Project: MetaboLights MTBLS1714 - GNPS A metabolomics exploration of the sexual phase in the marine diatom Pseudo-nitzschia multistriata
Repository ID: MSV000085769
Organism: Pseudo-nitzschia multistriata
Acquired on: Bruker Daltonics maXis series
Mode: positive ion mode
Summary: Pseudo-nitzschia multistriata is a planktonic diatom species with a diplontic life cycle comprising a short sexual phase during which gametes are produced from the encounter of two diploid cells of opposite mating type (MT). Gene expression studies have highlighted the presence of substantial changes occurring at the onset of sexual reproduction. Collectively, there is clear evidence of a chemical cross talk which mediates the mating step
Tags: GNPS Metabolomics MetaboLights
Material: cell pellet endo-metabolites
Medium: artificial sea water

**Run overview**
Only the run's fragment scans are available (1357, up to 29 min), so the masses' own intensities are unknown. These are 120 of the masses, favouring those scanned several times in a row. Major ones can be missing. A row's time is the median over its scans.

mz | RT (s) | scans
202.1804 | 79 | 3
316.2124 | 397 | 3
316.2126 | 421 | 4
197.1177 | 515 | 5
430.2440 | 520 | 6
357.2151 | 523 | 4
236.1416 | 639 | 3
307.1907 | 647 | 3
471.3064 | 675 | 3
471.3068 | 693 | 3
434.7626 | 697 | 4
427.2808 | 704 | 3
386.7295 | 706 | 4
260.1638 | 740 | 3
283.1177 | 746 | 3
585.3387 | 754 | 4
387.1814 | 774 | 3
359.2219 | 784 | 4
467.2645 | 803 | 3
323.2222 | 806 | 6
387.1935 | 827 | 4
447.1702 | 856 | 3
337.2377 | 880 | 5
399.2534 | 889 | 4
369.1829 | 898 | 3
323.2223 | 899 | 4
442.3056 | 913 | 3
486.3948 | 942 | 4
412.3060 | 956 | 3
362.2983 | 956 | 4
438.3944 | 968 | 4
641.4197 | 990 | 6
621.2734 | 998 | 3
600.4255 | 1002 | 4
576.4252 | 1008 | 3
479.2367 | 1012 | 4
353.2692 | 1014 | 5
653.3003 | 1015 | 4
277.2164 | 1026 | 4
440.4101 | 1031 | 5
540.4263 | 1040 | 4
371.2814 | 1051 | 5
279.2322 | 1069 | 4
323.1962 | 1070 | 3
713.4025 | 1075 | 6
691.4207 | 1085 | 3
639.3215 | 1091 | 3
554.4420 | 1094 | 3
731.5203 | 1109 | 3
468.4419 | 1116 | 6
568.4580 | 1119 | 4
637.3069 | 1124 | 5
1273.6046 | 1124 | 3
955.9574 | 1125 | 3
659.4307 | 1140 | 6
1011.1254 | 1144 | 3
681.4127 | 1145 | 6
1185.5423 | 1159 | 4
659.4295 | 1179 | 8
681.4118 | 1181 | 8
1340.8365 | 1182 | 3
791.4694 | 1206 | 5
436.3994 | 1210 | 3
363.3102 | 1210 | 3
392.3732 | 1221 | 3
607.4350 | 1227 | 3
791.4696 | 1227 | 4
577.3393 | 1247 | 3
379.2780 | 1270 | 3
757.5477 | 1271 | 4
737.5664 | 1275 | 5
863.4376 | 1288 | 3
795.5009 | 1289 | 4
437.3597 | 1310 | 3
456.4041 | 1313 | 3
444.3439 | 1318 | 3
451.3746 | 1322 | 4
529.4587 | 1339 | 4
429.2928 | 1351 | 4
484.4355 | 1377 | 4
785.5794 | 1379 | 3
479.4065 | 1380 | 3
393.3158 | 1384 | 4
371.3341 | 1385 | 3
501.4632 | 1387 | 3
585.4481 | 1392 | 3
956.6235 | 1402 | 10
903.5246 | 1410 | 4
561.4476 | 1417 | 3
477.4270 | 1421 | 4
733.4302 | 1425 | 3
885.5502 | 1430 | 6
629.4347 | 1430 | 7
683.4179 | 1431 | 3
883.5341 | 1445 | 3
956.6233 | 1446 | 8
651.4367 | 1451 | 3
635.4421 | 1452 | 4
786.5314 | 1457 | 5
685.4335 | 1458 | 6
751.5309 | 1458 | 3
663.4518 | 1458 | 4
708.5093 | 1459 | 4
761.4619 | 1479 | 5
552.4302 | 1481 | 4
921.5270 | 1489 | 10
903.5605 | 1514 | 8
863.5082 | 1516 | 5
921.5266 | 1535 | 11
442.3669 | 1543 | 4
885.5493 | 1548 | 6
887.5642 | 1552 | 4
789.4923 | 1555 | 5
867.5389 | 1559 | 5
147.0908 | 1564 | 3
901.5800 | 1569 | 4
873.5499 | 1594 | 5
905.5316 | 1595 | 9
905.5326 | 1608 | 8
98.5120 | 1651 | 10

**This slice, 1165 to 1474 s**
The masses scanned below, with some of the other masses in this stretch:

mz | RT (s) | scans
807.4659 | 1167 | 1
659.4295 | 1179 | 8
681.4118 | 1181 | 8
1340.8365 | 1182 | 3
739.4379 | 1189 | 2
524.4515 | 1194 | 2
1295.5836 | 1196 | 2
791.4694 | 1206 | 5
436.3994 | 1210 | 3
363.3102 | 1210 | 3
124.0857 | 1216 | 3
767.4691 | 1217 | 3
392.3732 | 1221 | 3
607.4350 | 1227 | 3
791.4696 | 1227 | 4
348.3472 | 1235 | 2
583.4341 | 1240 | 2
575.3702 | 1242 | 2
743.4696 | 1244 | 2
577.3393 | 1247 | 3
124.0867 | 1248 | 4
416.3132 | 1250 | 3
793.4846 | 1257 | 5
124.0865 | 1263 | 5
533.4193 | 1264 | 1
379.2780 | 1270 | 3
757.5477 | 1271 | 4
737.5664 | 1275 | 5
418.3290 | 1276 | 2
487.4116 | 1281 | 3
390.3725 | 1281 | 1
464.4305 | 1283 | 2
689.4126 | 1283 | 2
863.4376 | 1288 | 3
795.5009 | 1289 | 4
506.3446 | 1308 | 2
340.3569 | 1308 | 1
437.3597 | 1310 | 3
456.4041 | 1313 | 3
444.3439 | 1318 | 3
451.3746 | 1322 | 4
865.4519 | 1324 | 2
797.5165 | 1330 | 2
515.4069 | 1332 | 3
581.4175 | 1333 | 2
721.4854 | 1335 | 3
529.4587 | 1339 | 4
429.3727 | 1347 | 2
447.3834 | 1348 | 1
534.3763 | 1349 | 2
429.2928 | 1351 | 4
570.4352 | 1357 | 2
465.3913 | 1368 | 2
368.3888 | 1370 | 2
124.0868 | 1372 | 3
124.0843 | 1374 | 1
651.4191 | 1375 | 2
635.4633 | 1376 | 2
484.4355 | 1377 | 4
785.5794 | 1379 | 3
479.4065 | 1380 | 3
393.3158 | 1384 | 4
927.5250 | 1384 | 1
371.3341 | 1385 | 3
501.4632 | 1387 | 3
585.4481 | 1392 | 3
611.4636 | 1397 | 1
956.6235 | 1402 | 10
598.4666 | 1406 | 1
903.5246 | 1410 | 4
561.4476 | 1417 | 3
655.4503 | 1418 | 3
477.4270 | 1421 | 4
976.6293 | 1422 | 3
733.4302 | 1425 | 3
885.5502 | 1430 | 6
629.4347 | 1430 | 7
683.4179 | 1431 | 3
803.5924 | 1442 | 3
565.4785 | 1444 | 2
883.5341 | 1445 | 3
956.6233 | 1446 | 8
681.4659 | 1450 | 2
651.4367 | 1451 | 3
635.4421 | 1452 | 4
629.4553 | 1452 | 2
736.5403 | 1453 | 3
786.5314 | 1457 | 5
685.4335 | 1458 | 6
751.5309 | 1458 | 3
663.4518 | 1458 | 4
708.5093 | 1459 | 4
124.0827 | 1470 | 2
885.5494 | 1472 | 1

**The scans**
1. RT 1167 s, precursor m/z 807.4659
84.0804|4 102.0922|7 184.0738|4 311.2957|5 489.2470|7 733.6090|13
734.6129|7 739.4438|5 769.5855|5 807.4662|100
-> Fragments with one fitting formula: 102.0922 C5H12NO+, 84.0804 C5H10N+. Possible markers: 84.0804 (lysine or pipecolate immonium).

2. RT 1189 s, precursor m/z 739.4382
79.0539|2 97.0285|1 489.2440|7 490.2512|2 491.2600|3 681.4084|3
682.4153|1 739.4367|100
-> Ion formula probably C41H64NaO10+. A better scan would help confirm this. Confidence 0.75.
Peak assignments:
- 79.0539 C6H7+
- 97.0285 C5H5O2+
- 489.2440 C25H38NaO8+
- 490.2512 C25H39NaO8+•
- 491.2600 C25H40NaO8+
- 739.4367 C41H64NaO10+ (precursor)

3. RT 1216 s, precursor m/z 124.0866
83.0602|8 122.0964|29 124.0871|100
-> Ion formula probably C6H10N3+.

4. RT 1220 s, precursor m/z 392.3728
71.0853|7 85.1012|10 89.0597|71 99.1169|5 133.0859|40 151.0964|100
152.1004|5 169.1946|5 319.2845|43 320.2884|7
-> [M+NH4]+ of C22H46O4; a weak lead is 1-[2-[2-(2-hexoxyethoxy)ethoxy]ethoxy]decane, CCCCCCCCCCOCCOCCOCCOCCCCCC or something close to it. Confidence 0.51. Class: Organooxygen compounds.
Peak assignments:
- 71.0853 C5H11+
- 85.1012 C6H13+
- 99.1169 C7H15+
- 151.0964 C6H15O4+
- 169.1946 C12H25+
- 319.2845 C18H39O4+ (C4H11N lost)

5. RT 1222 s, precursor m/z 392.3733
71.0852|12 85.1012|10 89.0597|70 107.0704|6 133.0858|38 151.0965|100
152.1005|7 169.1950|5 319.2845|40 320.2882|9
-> [M+NH4]+ of C22H46O4; a weak lead is 1-[2-[2-(2-hexoxyethoxy)ethoxy]ethoxy]decane, CCCCCCCCCCOCCOCCOCCOCCCCCC or something close to it. Confidence 0.51. Class: Organooxygen compounds.
Peak assignments:
- 71.0852 C5H11+
- 85.1012 C6H13+
- 107.0704 C4H11O3+
- 151.0965 C6H15O4+
- 169.1950 C12H25+
- 319.2845 C18H39O4+ (C4H11N lost)

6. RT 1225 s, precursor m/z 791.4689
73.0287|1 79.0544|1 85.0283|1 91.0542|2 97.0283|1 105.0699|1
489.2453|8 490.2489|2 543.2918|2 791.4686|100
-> Fragments with one fitting formula: 105.0699 C8H9+, 91.0542 C7H7+, 85.0283 C4H5O2+, 79.0544 C6H7+, 73.0287 C3H5O2+. Possible markers: 91.0542 (benzyl or tropylium).

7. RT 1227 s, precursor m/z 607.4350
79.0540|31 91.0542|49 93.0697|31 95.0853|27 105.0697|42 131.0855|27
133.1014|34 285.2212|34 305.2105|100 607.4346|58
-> Ion formula probably C39H59O5+.
Peak assignments:
- 79.0540 C6H7+
- 91.0542 C7H7+
- 93.0697 C7H9+
- 95.0853 C7H11+
- 105.0697 C8H9+
- 131.0855 C10H11+
- 133.1014 C10H13+
- 285.2212 C20H29O+
- 305.2105 C19H29O3+
- 607.4346 C39H59O5+ (precursor)

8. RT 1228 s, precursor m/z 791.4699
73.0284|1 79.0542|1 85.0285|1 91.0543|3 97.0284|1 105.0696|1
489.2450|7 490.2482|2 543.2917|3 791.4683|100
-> Fragments with one fitting formula: 105.0696 C8H9+, 91.0543 C7H7+, 85.0285 C4H5O2+, 79.0542 C6H7+, 73.0284 C3H5O2+. Possible markers: 91.0543 (benzyl or tropylium).

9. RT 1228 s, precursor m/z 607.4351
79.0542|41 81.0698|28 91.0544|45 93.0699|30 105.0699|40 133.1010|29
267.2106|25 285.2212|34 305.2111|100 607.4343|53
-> Ion formula probably C39H59O5+.
Peak assignments:
- 79.0542 C6H7+
- 81.0698 C6H9+
- 91.0544 C7H7+
- 93.0699 C7H9+
- 105.0699 C8H9+
- 133.1010 C10H13+
- 267.2106 C20H27+
- 285.2212 C20H29O+
- 305.2111 C19H29O3+
- 607.4343 C39H59O5+ (precursor)

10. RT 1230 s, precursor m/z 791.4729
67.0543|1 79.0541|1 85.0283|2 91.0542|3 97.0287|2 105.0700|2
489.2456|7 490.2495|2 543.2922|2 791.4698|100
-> Fragments with one fitting formula: 105.0700 C8H9+, 91.0542 C7H7+, 85.0283 C4H5O2+, 79.0541 C6H7+, 67.0543 C5H7+. Possible markers: 91.0542 (benzyl or tropylium).

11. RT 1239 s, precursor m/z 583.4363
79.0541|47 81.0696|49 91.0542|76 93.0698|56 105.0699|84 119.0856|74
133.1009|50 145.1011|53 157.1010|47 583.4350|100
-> Ion formula probably C37H59O5+.
Peak assignments:
- 79.0541 C6H7+
- 81.0696 C6H9+
- 91.0542 C7H7+
- 93.0698 C7H9+
- 105.0699 C8H9+
- 119.0856 C9H11+
- 133.1009 C10H13+
- 145.1011 C11H13+
- 157.1010 C12H13+
- 583.4350 C37H59O5+ (precursor)

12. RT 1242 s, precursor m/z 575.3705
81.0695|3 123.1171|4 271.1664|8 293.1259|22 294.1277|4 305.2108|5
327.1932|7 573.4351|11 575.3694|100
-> Fragments with one fitting formula: 123.1171 C9H15+, 81.0695 C6H9+.

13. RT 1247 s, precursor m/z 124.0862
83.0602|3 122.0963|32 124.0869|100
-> C6H10N3+; most likely C6H9N3 as [M+H]+. No structure assigned.

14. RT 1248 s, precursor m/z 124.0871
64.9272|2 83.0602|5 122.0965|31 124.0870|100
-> Ion formula probably C6H10N3+. A better scan would help confirm this.

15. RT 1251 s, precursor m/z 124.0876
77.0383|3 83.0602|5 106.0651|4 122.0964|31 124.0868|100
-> Ion formula probably C6H10N3+.

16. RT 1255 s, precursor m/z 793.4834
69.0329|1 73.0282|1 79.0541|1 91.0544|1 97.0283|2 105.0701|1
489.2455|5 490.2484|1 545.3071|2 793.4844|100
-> Fragments with one fitting formula: 105.0701 C8H9+, 91.0544 C7H7+, 79.0541 C6H7+, 73.0282 C3H5O2+. Possible markers: 91.0544 (benzyl or tropylium).

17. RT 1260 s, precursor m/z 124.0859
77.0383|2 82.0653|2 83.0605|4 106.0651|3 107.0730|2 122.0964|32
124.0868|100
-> Fragments with one fitting formula: 83.0605 C4H7N2+, 82.0653 C5H8N+, 77.0383 C6H5+.

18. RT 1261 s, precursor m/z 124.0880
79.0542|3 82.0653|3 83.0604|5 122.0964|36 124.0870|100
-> Ion formula probably C6H10N3+.

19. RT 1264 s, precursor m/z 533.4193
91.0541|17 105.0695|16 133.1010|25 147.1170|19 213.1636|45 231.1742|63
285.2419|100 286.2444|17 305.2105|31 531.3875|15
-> The ion is C33H57O5+. Confidence 0.99.
Peak assignments:
- 91.0541 C7H7+
- 105.0695 C8H9+
- 133.1010 C10H13+
- 147.1170 C11H15+
- 213.1636 C16H21+
- 231.1742 C16H23O+
- 285.2419 C17H33O3+
- 305.2105 C19H29O3+

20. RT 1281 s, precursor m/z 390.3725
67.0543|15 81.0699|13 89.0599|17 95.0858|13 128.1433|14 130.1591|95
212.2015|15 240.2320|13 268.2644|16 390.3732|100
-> C26H48NO+; most likely C26H47NO as [M+H]+. No structure assigned. Confidence 0.98. Class: Fatty Acyls.
Peak assignments:
- 67.0543 C5H7+
- 81.0699 C6H9+
- 95.0858 C7H11+
- 128.1433 C8H18N+
- 130.1591 C8H20N+
- 212.2015 C13H26NO+
- 240.2320 C15H30NO+
- 268.2644 C17H34NO+
- 390.3732 C26H48NO+ (precursor)
Structure candidates for C26H47NO [M+H]+, most likely first:
- N-octyloctadeca-9,12,15-trienamide, CCC=CCC=CCC=CCCCCCCCC(=O)NCCCCCCCC, p=0.44
- CCC=CCC=CCC=CCCCCCCCC(=O)N(CCCC)CCCC (in silico), p=0.03
- not listed, p=0.53

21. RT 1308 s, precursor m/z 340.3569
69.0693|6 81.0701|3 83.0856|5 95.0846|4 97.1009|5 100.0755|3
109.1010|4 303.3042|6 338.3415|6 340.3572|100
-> Ion formula probably C22H46NO+. This spectrum alone may not be enough to confirm it. Confidence 0.63.
Peak assignments:
- 69.0693 C5H9+
- 81.0701 C6H9+
- 83.0856 C6H11+
- 95.0846 C7H11+
- 97.1009 C7H13+
- 100.0755 C5H10NO+
- 109.1010 C8H13+
- 340.3572 C22H46NO+ (precursor)

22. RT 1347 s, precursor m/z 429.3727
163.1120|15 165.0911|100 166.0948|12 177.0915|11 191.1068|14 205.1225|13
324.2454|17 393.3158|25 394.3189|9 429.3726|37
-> The ion is C29H49O2+. Confidence 0.97.
Peak assignments:
- 163.1120 C11H15O+
- 165.0911 C10H13O2+
- 177.0915 C11H13O2+
- 191.1068 C12H15O2+
- 205.1225 C13H17O2+
- 429.3726 C29H49O2+ (precursor)

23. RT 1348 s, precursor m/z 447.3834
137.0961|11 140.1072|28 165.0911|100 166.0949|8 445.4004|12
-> Ion formula probably C29H51O3+. Another ion of the same compound would help confirm this. Confidence 0.87.
Peak assignments:
- 137.0961 C9H13O+
- 165.0911 C10H13O2+

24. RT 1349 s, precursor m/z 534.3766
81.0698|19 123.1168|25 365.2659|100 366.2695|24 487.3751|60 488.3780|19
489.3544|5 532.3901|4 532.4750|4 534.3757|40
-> Ion formula probably C29H53NNaO6+. Confidence 0.63.
Peak assignments:
- 81.0698 C6H9+
- 123.1168 C9H15+
- 365.2659 C20H38NaO4+
- 489.3544 C28H50NaO5+ (CH3NO lost)
- 534.3757 C29H53NNaO6+ (precursor)

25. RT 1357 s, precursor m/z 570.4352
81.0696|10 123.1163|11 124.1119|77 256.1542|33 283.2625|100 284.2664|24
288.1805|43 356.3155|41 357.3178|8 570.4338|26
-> Ion formula probably C32H60NO7+. Confidence 0.85.
Peak assignments:
- 81.0696 C6H9+
- 123.1163 C9H15+
- 124.1119 C8H14N+
- 256.1542 C13H22NO4+
- 283.2625 C18H35O2+
- 288.1805 C14H26NO5+
- 356.3155 C21H42NO3+
- 570.4338 C32H60NO7+ (precursor)

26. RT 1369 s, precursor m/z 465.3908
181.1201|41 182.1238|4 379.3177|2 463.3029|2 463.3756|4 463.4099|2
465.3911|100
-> Ion formula probably C27H54NaO4+.
Peak assignments:
- 181.1201 C9H18NaO2+
- 379.3177 C22H44NaO3+ (C5H10O lost)
- 465.3911 C27H54NaO4+ (precursor)

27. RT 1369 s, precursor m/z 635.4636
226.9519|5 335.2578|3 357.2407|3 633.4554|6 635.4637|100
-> Ion formula probably C39H64NaO5+.

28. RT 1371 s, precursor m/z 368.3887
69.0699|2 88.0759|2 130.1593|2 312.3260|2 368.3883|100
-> C24H50NO+; most likely C24H49NO as [M+H]+. No structure assigned. Confidence 0.98. Class: Fatty Acyls.
Peak assignments:
- 69.0699 C5H9+
- 88.0759 C4H10NO+
- 130.1593 C8H20N+
- 312.3260 C20H42NO+ (C4H8 lost)
- 368.3883 C24H50NO+ (precursor)
Structure candidates for C24H49NO [M+H]+, most likely first:
- N-octylhexadecanamide, CCCCCCCCCCCCCCCC(=O)NCCCCCCCC, p=0.17
- N,N-dibutylhexadecanamide, CCCCCCCCCCCCCCCC(=O)N(CCCC)CCCC, p=0.10
- CCCCCCCCCCCCCCCC(=O)N(CC(C)C)CC(C)C (in silico), p=0.03
- not listed, p=0.70

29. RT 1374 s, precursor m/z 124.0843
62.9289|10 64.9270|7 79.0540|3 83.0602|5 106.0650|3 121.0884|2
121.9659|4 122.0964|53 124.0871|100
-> No confident match or formula.

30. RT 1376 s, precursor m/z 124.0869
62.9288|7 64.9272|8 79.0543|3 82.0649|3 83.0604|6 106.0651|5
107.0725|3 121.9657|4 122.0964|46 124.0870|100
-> Ion formula probably C6H10N3+. This spectrum alone may not be enough to confirm it.

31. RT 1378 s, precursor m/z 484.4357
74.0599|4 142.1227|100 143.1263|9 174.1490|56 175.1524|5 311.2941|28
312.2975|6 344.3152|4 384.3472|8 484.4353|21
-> Ion formula probably C29H58NO4+. Confidence 0.82. Class: Fatty Acyls.
Peak assignments:
- 74.0599 C3H8NO+
- 142.1227 C8H16NO+
- 174.1490 C9H20NO2+
- 311.2941 C20H39O2+
- 344.3152 C20H42NO3+
- 384.3472 C23H46NO3+
- 484.4353 C29H58NO4+ (precursor)

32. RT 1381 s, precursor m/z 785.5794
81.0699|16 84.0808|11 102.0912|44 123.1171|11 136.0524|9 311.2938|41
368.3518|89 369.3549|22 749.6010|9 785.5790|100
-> Fragments with one fitting formula: 123.1171 C9H15+, 84.0808 C5H10N+, 81.0699 C6H9+.

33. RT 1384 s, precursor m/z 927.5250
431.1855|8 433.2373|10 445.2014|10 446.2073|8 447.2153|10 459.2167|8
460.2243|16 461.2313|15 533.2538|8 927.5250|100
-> Unknown.

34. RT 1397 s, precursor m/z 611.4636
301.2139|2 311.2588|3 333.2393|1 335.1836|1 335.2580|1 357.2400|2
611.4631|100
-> Ion formula probably C37H64NaO5+.
Peak assignments:
- 301.2139 C18H30NaO2+
- 311.2588 C19H35O3+
- 333.2393 C19H34NaO3+
- 357.2400 C21H34NaO3+
- 611.4631 C37H64NaO5+ (precursor)

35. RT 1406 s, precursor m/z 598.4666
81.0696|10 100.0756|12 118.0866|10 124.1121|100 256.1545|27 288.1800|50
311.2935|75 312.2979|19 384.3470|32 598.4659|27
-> Ion formula probably C34H64NO7+. Confidence 0.59.
Peak assignments:
- 81.0696 C6H9+
- 100.0756 C5H10NO+
- 118.0866 C5H12NO2+
- 124.1121 C8H14N+
- 256.1545 C13H22NO4+
- 288.1800 C14H26NO5+
- 311.2935 C20H39O2+
- 384.3470 C23H46NO3+
- 598.4659 C34H64NO7+ (precursor)

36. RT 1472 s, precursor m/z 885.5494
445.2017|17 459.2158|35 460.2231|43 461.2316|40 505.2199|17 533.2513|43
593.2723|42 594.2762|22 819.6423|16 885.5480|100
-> C55H73N4O6+; most likely C55H72N4O6 as [M+H]+. No structure assigned. Confidence 0.81. Class: Tetrapyrroles and derivatives.
Peak assignments:
- 460.2231 C27H30N3O4+
- 505.2199 C28H31N3O6+•
- 533.2513 C30H35N3O6+•
- 885.5480 C55H73N4O6+ (precursor)

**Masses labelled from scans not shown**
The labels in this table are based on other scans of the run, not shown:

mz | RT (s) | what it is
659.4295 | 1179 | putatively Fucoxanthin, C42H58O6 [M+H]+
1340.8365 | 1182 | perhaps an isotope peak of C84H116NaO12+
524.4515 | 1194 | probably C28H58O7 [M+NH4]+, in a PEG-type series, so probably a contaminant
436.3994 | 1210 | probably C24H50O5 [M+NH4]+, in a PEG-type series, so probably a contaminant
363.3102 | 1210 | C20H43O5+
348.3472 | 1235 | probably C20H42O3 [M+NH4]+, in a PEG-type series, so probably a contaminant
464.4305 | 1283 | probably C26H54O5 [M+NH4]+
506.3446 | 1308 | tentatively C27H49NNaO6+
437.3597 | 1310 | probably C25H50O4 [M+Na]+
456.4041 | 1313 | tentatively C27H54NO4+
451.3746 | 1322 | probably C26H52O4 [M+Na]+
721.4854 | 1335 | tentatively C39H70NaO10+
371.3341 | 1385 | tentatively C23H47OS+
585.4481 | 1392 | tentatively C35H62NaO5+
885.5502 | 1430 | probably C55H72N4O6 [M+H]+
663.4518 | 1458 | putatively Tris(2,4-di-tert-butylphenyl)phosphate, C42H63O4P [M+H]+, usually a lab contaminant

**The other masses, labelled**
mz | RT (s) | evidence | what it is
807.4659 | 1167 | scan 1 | not assigned
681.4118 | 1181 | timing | probably [M+Na]+ of the molecule that gives 659.4295 (putatively Fucoxanthin)
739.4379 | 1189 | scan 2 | tentatively C41H64NaO10+
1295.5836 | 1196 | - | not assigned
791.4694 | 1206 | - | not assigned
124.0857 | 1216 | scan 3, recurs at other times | tentatively C6H10N3+ (perhaps background, or a peak's tail)
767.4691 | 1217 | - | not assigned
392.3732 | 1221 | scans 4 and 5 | tentatively 1-[2-[2-(2-hexoxyethoxy)ethoxy]ethoxy]decane or an isomer, C22H46O4 [M+NH4]+, usually a lab contaminant
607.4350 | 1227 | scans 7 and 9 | tentatively C39H59O5+
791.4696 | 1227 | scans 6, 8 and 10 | not assigned
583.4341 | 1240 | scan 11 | tentatively C37H59O5+
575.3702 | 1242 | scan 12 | not assigned
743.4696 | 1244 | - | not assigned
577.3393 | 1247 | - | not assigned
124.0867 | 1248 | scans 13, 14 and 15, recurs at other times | probably C6H9N3 [M+H]+ (perhaps background, or a peak's tail)
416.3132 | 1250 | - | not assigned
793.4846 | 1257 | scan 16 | not assigned
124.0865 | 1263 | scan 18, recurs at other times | tentatively C6H10N3+ (perhaps background, or a peak's tail)
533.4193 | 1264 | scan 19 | C33H57O5+
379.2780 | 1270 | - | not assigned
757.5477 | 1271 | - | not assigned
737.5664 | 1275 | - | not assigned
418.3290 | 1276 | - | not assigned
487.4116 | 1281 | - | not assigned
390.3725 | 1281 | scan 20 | probably C26H47NO [M+H]+
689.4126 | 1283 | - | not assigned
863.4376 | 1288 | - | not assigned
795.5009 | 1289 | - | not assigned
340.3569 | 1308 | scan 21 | tentatively C22H46NO+
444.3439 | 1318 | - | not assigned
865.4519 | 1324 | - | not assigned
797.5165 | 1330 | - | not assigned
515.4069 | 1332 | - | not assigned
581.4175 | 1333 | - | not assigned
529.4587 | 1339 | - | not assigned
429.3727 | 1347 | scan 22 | C29H49O2+
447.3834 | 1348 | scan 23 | tentatively C29H51O3+
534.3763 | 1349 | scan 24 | tentatively C29H53NNaO6+
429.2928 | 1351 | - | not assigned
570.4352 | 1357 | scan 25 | tentatively C32H60NO7+
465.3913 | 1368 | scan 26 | tentatively C27H54NaO4+
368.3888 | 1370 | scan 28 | probably C24H49NO [M+H]+
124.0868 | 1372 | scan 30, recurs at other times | tentatively C6H10N3+ (perhaps background, or a peak's tail)
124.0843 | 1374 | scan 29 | not assigned
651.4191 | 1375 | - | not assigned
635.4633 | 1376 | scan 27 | tentatively C39H64NaO5+
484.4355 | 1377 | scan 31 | tentatively C29H58NO4+
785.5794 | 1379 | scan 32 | not assigned
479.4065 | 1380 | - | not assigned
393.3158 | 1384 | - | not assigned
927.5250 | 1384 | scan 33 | not assigned
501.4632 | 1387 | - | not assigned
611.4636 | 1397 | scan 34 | tentatively C37H64NaO5+
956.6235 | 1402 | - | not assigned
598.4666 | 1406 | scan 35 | tentatively C34H64NO7+
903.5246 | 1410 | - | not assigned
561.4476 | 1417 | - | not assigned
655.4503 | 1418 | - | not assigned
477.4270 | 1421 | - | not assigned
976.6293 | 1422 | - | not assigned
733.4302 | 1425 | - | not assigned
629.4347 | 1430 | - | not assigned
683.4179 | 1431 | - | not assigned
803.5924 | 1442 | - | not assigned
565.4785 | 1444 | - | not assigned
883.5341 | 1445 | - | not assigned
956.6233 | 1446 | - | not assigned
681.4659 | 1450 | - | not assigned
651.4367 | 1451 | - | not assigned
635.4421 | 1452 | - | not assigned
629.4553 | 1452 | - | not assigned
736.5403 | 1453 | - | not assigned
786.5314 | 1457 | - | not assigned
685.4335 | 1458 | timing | probably [M+Na]+ of the molecule that gives 663.4518 (putatively Tris(2,4-di-tert-butylphenyl)phosphate), usually a lab contaminant
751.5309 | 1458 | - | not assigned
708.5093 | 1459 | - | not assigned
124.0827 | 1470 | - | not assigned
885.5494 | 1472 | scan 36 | probably C55H72N4O6 [M+H]+

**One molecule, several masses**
- At 1179 s, 2 masses probably come from one molecule, putatively Fucoxanthin (C42H58O6): 659.4295 [M+H]+ and 681.4118 [M+Na]+.
- At 1458 s, 2 masses probably come from one molecule, putatively Tris(2,4-di-tert-butylphenyl)phosphate (C42H63O4P), usually a lab contaminant: 663.4518 [M+H]+ and 685.4335 [M+Na]+.